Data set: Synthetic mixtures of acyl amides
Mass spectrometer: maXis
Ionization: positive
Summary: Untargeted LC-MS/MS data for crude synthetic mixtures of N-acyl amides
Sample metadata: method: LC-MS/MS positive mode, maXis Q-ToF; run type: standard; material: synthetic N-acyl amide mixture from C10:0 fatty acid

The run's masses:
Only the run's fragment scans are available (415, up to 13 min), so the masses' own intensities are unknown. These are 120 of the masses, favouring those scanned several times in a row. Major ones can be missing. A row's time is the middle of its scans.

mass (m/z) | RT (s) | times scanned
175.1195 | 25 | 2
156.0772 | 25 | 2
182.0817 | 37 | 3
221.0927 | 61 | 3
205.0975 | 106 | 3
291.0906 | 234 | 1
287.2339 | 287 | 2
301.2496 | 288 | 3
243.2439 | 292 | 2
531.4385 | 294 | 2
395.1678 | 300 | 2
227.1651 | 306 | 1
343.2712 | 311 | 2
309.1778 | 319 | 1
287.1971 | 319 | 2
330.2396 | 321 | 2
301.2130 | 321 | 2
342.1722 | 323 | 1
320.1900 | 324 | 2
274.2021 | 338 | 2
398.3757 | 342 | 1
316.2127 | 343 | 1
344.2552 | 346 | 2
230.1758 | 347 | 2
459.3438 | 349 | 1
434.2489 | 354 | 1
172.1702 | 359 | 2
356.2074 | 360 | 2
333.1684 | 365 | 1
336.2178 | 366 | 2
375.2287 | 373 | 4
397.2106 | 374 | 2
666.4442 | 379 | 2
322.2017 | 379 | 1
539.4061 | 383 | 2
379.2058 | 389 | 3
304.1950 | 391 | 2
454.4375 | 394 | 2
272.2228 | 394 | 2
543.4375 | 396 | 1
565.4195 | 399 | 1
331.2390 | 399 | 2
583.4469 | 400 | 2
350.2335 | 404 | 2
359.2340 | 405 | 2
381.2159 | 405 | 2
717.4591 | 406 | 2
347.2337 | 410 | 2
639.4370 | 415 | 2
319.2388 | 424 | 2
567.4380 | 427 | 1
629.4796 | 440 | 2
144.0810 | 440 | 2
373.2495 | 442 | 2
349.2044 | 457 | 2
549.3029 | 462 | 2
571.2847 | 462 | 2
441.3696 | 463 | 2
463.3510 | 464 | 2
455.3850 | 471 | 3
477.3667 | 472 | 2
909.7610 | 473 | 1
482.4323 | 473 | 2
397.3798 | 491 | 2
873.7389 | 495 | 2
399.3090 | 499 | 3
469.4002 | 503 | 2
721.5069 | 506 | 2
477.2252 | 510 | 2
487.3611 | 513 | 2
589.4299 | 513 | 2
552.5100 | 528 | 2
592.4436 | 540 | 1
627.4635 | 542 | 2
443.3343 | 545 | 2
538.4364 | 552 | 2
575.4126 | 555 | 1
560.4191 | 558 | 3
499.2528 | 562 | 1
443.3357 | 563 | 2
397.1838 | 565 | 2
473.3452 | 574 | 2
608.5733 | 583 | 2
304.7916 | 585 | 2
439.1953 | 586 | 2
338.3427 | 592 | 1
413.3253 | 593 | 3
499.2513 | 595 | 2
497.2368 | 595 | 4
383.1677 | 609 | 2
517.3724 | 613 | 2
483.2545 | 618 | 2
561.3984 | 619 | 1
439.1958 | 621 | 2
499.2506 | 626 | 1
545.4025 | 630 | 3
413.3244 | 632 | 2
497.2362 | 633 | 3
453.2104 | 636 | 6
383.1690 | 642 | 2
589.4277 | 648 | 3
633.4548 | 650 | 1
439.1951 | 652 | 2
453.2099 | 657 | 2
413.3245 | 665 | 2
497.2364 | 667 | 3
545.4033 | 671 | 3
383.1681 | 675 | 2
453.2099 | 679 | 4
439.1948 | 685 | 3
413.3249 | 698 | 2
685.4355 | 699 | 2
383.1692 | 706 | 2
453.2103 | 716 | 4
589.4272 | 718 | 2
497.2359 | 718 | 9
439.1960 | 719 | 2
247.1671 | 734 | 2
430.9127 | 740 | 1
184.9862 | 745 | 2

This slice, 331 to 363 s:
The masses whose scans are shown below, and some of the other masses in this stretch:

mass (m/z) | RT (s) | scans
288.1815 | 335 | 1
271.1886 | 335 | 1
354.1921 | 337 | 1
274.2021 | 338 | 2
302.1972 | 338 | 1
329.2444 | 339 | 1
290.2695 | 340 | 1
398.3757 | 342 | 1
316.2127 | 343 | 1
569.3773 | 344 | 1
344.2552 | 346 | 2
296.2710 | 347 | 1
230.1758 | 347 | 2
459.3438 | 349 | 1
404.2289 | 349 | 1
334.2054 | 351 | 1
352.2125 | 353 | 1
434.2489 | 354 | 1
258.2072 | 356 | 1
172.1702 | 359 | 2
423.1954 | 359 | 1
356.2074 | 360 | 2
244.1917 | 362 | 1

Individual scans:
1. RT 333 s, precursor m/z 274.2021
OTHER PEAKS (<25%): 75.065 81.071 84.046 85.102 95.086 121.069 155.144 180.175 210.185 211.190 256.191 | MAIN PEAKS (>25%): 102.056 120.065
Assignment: C14H28NO4+; most likely C14H27NO4 as [M+H]+. No structure assigned.
Fragment ions: m/z 256.191 C14H26NO3+ (H2O lost); m/z 210.185 C13H24NO+ (CH2O2 + H2O lost); m/z 180.175 C12H22N+ (C2H6O4 lost); m/z 155.144 C10H19O+; m/z 120.065 C4H10NO3+; m/z 102.056 C4H8NO2+; m/z 95.086 C7H11+; m/z 85.102 C6H13+; m/z 81.071 C6H9+

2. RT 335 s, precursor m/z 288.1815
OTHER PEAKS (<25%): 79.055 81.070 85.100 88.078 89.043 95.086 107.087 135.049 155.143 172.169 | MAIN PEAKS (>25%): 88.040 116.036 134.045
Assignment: C14H26NO5+; most likely C14H25NO5 as [M+H]+. No structure assigned.
Fragment ions: m/z 155.143 C10H19O+; m/z 134.045 C4H8NO4+; m/z 95.086 C7H11+; m/z 88.040 C3H6NO2+; m/z 81.070 C6H9+

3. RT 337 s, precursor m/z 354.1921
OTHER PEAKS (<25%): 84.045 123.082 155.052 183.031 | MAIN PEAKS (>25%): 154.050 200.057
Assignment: Tentative composition C18H28NO6+.
Fragment ions: m/z 154.050 C7H8NO3+; m/z 123.082 C8H11O+; m/z 84.045 C4H6NO+

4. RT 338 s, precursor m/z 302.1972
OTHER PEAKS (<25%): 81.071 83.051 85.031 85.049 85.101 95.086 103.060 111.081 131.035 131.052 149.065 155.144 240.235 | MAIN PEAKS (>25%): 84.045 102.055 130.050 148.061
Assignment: [M+H]+, C15H27NO5, CCCCCCCCCC(=O)NC(CCC(=O)O)C(=O)O, Glu-C10:0 [level 2].
Fragment ions: m/z 155.144 C10H19O+ (*C(=O)CCCCCCCCC); m/z 148.061 C5H10NO4+ (*NC(CCC(=O)O)C(=O)O); m/z 131.035 C5H7O4+ (*C(CCC(=O)O)C(=O)O); m/z 130.050 C5H8NO3+; m/z 111.081 C7H11O+; m/z 102.055 C4H8NO2+; m/z 95.086 C7H11+; m/z 85.101 C6H13+ (*CCCCCC); m/z 84.045 C4H6NO+; m/z 81.071 C6H9+

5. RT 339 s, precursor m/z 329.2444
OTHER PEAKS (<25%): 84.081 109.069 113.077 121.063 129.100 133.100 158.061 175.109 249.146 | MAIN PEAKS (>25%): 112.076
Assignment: C17H33N2O4+; most likely C17H32N2O4 as [M+H]+. No structure assigned.
Fragment ions: m/z 175.109 C7H15N2O3+; m/z 112.076 C6H10NO+; m/z 84.081 C5H10N+

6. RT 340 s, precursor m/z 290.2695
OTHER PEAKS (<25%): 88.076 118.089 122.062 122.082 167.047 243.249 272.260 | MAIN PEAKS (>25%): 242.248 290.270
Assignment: C16H36NO3+; most likely C16H35NO3 as [M+H]+. No structure assigned.
Fragment ions: m/z 290.270 precursor; m/z 242.248 C15H32NO+ (CH4O2 lost); m/z 122.082 C4H12NO3+; m/z 88.076 C4H10NO+
Chance of each structure for C16H35NO3 [M+H]+: N,N-bis(2-hydroxyethyl)dodecan-1-amine oxide, CCCCCCCCCCCC[N+]([O-])(CCO)CCO, p=46%; something else, p=54%

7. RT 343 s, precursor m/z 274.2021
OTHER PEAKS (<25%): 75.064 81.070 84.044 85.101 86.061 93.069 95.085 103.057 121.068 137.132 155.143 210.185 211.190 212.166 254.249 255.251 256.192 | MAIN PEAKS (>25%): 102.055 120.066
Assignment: C14H28NO4+; most likely C14H27NO4 as [M+H]+. No structure assigned.
Fragment ions: m/z 256.192 C14H26NO3+ (H2O lost); m/z 210.185 C13H24NO+ (CH2O2 + H2O lost); m/z 155.143 C10H19O+; m/z 120.066 C4H10NO3+; m/z 102.055 C4H8NO2+; m/z 95.085 C7H11+; m/z 85.101 C6H13+; m/z 84.044 C4H6NO+; m/z 81.070 C6H9+

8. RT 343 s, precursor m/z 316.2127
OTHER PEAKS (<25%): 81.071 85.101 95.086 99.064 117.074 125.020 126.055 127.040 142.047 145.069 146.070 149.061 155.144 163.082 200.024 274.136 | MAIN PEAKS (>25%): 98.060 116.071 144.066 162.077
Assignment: [M+H]+, C16H29NO5, CCCCCCCCCC(=O)NC(CCCC(=O)O)C(=O)O, aminoadipic-acid-C10:0 [level 2].
Fragment ions: m/z 162.077 C6H12NO4+ (*NC(CCCC(=O)O)C(=O)O); m/z 155.144 C10H19O+ (*C(=O)CCCCCCCCC); m/z 144.066 C6H10NO3+; m/z 127.040 C6H7O3+; m/z 126.055 C6H8NO2+; m/z 116.071 C5H10NO2+; m/z 98.060 C5H8NO+; m/z 95.086 C7H11+; m/z 85.101 C6H13+ (*CCCCCC); m/z 81.071 C6H9+

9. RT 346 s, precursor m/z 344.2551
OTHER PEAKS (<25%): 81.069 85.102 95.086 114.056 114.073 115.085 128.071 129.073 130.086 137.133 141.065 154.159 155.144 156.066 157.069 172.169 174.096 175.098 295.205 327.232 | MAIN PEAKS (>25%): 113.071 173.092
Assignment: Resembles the [M+H]+ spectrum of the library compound (CCCCCCCCCC(=O)NC(CCCNC(N)=O)C(=O)O, m/z 330.2387); the precursor differs by +CH2. (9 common, 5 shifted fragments) Likely C17H33N3O4, observed as [M+H]+. Likely change: one more CH2 (methylated form or homolog). The scaffold is a hypothesis.
Fragment ions: m/z 173.092 C7H13N2O3+; m/z 172.169 C10H22NO+; m/z 155.144 C10H19O+; m/z 154.159 C10H20N+; m/z 137.133 C10H17+; m/z 130.086 C6H12NO2+; m/z 128.071 C6H10NO2+; m/z 114.056 C5H8NO2+; m/z 113.071 C5H9N2O+; m/z 95.086 C7H11+; m/z 85.102 C6H13+; m/z 81.069 C6H9+

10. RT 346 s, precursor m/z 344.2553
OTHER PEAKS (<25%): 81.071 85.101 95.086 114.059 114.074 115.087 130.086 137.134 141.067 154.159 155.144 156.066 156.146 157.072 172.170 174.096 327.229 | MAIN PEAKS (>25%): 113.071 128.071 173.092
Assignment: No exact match. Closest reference: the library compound, CCCCCCCCCC(=O)NC(CCCNC(N)=O)C(=O)O ([M+H]+ 330.2387), shifted by +14.0157 (+CH2). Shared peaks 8, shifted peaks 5. Formula C17H33N3O4, [M+H]+. Probably one more CH2 (methylated form or homolog); the site is not known. The scaffold is a hypothesis.
Fragment ions: m/z 327.229 C17H31N2O4+ (NH3 lost); m/z 173.092 C7H13N2O3+; m/z 172.170 C10H22NO+; m/z 155.144 C10H19O+; m/z 154.159 C10H20N+; m/z 130.086 C6H12NO2+; m/z 128.071 C6H10NO2+; m/z 115.087 C5H11N2O+; m/z 113.071 C5H9N2O+; m/z 95.086 C7H11+; m/z 85.101 C6H13+

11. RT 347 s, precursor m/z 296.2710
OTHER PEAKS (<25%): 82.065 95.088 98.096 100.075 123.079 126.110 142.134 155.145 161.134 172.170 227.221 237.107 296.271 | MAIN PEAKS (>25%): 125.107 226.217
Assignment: Formula candidates: C17H34N3O+ 0.33. Small ions: 125.107 C7H13N2+, 98.096 C6H12N+.

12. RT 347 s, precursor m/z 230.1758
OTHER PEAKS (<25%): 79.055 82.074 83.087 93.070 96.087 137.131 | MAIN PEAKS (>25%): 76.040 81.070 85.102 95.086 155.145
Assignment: Putatively Gly-C10:0 (C12H23NO3, [M+H]+): CCCCCCCCCC(=O)NCC(=O)O.
Fragment ions: m/z 95.086 C7H11+; m/z 93.070 C7H9+; m/z 85.102 C6H13+ (*CCCCCC); m/z 81.070 C6H9+; m/z 79.055 C6H7+; m/z 76.040 C2H6NO2+

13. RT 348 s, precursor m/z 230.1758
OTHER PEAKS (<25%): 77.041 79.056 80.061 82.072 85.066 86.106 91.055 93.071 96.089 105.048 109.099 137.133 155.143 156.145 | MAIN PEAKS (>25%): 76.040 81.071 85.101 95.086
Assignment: Putatively Gly-C10:0 (C12H23NO3, [M+H]+): C(=O)(CCCCCCCCC)NCC(=O)O.
Fragment ions: m/z 155.143 C10H19O+ (*C(=O)CCCCCCCCC); m/z 137.133 C10H17+ (C2H7NO3 lost); m/z 95.086 C7H11+; m/z 93.071 C7H9+; m/z 91.055 C7H7+; m/z 85.101 C6H13+ (*CCCCCC); m/z 85.066 C5H9O+; m/z 81.071 C6H9+; m/z 76.040 C2H6NO2+

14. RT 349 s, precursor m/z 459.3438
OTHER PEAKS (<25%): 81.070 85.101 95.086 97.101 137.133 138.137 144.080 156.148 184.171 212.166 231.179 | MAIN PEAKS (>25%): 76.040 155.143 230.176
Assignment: Appears at about the same time as scan 12, and together they fit one molecule, C12H23NO3, as [M+H]+ there and [2M+H]+ here. The ion is then C24H47N2O6+.
Fragment ions: m/z 230.176 C12H24NO3+; m/z 212.166 C12H22NO2+; m/z 155.143 C10H19O+; m/z 137.133 C10H17+; m/z 95.086 C7H11+; m/z 85.101 C6H13+; m/z 81.070 C6H9+; m/z 76.040 C2H6NO2+

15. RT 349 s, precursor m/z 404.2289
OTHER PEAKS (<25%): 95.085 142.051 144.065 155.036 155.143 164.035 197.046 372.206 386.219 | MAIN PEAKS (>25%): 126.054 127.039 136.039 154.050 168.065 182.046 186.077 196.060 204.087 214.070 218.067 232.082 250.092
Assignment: C19H34NO8+; most likely C19H33NO8 as [M+H]+. No structure assigned.
Fragment ions: m/z 386.219 C19H32NO7+ (H2O lost); m/z 250.092 C9H16NO7+; m/z 232.082 C9H14NO6+; m/z 218.067 C8H12NO6+; m/z 204.087 C8H14NO5+; m/z 197.046 C9H9O5+; m/z 196.060 C9H10NO4+; m/z 186.077 C8H12NO4+; m/z 182.046 C8H8NO4+; m/z 164.035 C8H6NO3+; m/z 155.143 C10H19O+; m/z 154.050 C7H8NO3+; m/z 144.065 C6H10NO3+; m/z 142.051 C6H8NO3+; m/z 136.039 C7H6NO2+; m/z 127.039 C6H7O3+; m/z 95.085 C7H11+

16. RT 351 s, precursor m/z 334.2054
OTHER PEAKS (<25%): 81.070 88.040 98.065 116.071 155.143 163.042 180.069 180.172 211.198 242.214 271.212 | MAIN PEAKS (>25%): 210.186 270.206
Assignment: Tentative composition C16H32NO4S+.
Fragment ions: m/z 270.206 C15H28NO3+ (CH4OS lost); m/z 210.186 C13H24NO+; m/z 180.069 C6H14NO3S+; m/z 163.042 C6H11O3S+; m/z 116.071 C5H10NO2+; m/z 88.040 C3H6NO2+
Chance of each structure for C16H31NO4S [M+H]+: CCCCCCCCCCC(=O)NC(CCS(C)=O)C(=O)O (in silico), p=8%; something else, p=92%

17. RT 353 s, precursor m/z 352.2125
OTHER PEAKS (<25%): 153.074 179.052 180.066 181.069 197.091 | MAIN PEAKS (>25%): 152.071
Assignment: Putatively DOPA-C10:0 (C19H29NO5, [M+H]+): C(CCCCC)CCCC(=O)NC(Cc1ccc(O)c(O)c1)C(=O)O.
Fragment ions: m/z 180.066 C9H10NO3+; m/z 152.071 C8H10NO2+

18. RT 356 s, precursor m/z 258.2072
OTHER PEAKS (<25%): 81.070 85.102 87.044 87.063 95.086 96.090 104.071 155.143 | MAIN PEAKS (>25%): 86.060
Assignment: C14H28NO3+; most likely C14H27NO3 as [M+H]+. No structure assigned.
Fragment ions: m/z 104.071 C4H10NO2+; m/z 95.086 C7H11+; m/z 87.044 C4H7O2+; m/z 86.060 C4H8NO+
Chance of each structure for C14H27NO3 [M+H]+: GABA-C10:0, CCCCCCCCCC(=O)NCCCC(=O)O, p=20%; something else, p=80%

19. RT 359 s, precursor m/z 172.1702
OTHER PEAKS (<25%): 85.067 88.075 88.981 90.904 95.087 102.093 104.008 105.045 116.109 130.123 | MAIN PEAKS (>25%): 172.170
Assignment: Composition C10H22NO+; not identified further. This scan alone may not settle the call.

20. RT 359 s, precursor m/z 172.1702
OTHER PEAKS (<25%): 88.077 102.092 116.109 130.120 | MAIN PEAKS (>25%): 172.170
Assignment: C10H22NO+; most likely C10H21NO as [M+H]+. No structure assigned.
Fragment ions: m/z 172.170 precursor; m/z 102.092 C5H12NO+ (C5H10 lost); m/z 88.077 C4H10NO+ (C6H12 lost)

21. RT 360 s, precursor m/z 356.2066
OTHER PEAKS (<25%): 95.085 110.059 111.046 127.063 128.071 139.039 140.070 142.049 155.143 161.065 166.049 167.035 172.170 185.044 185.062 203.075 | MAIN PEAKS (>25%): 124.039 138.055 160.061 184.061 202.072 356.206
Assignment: Tentative composition C18H30NO6+.
Fragment ions: m/z 356.206 precursor; m/z 202.072 C8H12NO5+; m/z 184.061 C8H10NO4+; m/z 172.170 C10H22NO+; m/z 166.049 C8H8NO3+; m/z 160.061 C6H10NO4+; m/z 155.143 C10H19O+; m/z 140.070 C7H10NO2+; m/z 139.039 C7H7O3+; m/z 138.055 C7H8NO2+; m/z 128.071 C6H10NO2+; m/z 124.039 C6H6NO2+

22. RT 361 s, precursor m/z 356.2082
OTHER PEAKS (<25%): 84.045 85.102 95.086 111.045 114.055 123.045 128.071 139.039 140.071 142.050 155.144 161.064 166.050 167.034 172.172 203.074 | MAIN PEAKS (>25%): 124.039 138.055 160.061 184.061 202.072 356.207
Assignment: Tentative composition C18H30NO6+.
Fragment ions: m/z 356.207 precursor; m/z 202.072 C8H12NO5+; m/z 184.061 C8H10NO4+; m/z 167.034 C8H7O4+; m/z 166.050 C8H8NO3+; m/z 160.061 C6H10NO4+; m/z 155.144 C10H19O+; m/z 142.050 C6H8NO3+; m/z 140.071 C7H10NO2+; m/z 139.039 C7H7O3+; m/z 138.055 C7H8NO2+; m/z 128.071 C6H10NO2+; m/z 124.039 C6H6NO2+; m/z 123.045 C7H7O2+; m/z 114.055 C5H8NO2+; m/z 95.086 C7H11+; m/z 84.045 C4H6NO+

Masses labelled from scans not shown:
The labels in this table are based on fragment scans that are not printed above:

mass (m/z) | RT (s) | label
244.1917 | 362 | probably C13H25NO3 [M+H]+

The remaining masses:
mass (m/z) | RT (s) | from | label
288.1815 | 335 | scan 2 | probably C14H25NO5 [M+H]+
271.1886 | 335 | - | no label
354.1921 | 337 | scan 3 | tentatively C18H28NO6+
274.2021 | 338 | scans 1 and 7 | probably C14H27NO4 [M+H]+
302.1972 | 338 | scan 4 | putatively Glu-C10:0, C15H27NO5 [M+H]+
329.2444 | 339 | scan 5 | probably C17H32N2O4 [M+H]+
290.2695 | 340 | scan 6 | probably C16H35NO3 [M+H]+
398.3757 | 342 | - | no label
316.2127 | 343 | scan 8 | putatively aminoadipic-acid-C10:0, C16H29NO5 [M+H]+
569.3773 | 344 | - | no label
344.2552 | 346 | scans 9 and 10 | probably C17H33N3O4 [M+H]+
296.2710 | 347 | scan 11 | no label
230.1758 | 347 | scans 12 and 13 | putatively Gly-C10:0, C12H23NO3 [M+H]+
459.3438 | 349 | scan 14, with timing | probably [2M+H]+ of the molecule that gives 230.1758 (putatively Gly-C10:0)
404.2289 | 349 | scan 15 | probably C19H33NO8 [M+H]+
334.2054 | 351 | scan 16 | tentatively C16H32NO4S+
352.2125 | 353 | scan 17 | putatively DOPA-C10:0, C19H29NO5 [M+H]+
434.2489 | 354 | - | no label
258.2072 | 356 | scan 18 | probably C14H27NO3 [M+H]+
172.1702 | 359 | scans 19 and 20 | probably C10H21NO [M+H]+
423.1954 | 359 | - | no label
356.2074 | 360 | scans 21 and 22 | tentatively C18H30NO6+

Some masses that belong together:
- At 347 s, 2 masses probably come from one molecule, putatively Gly-C10:0 (C12H23NO3): 230.1758 [M+H]+ and 459.3438 [2M+H]+.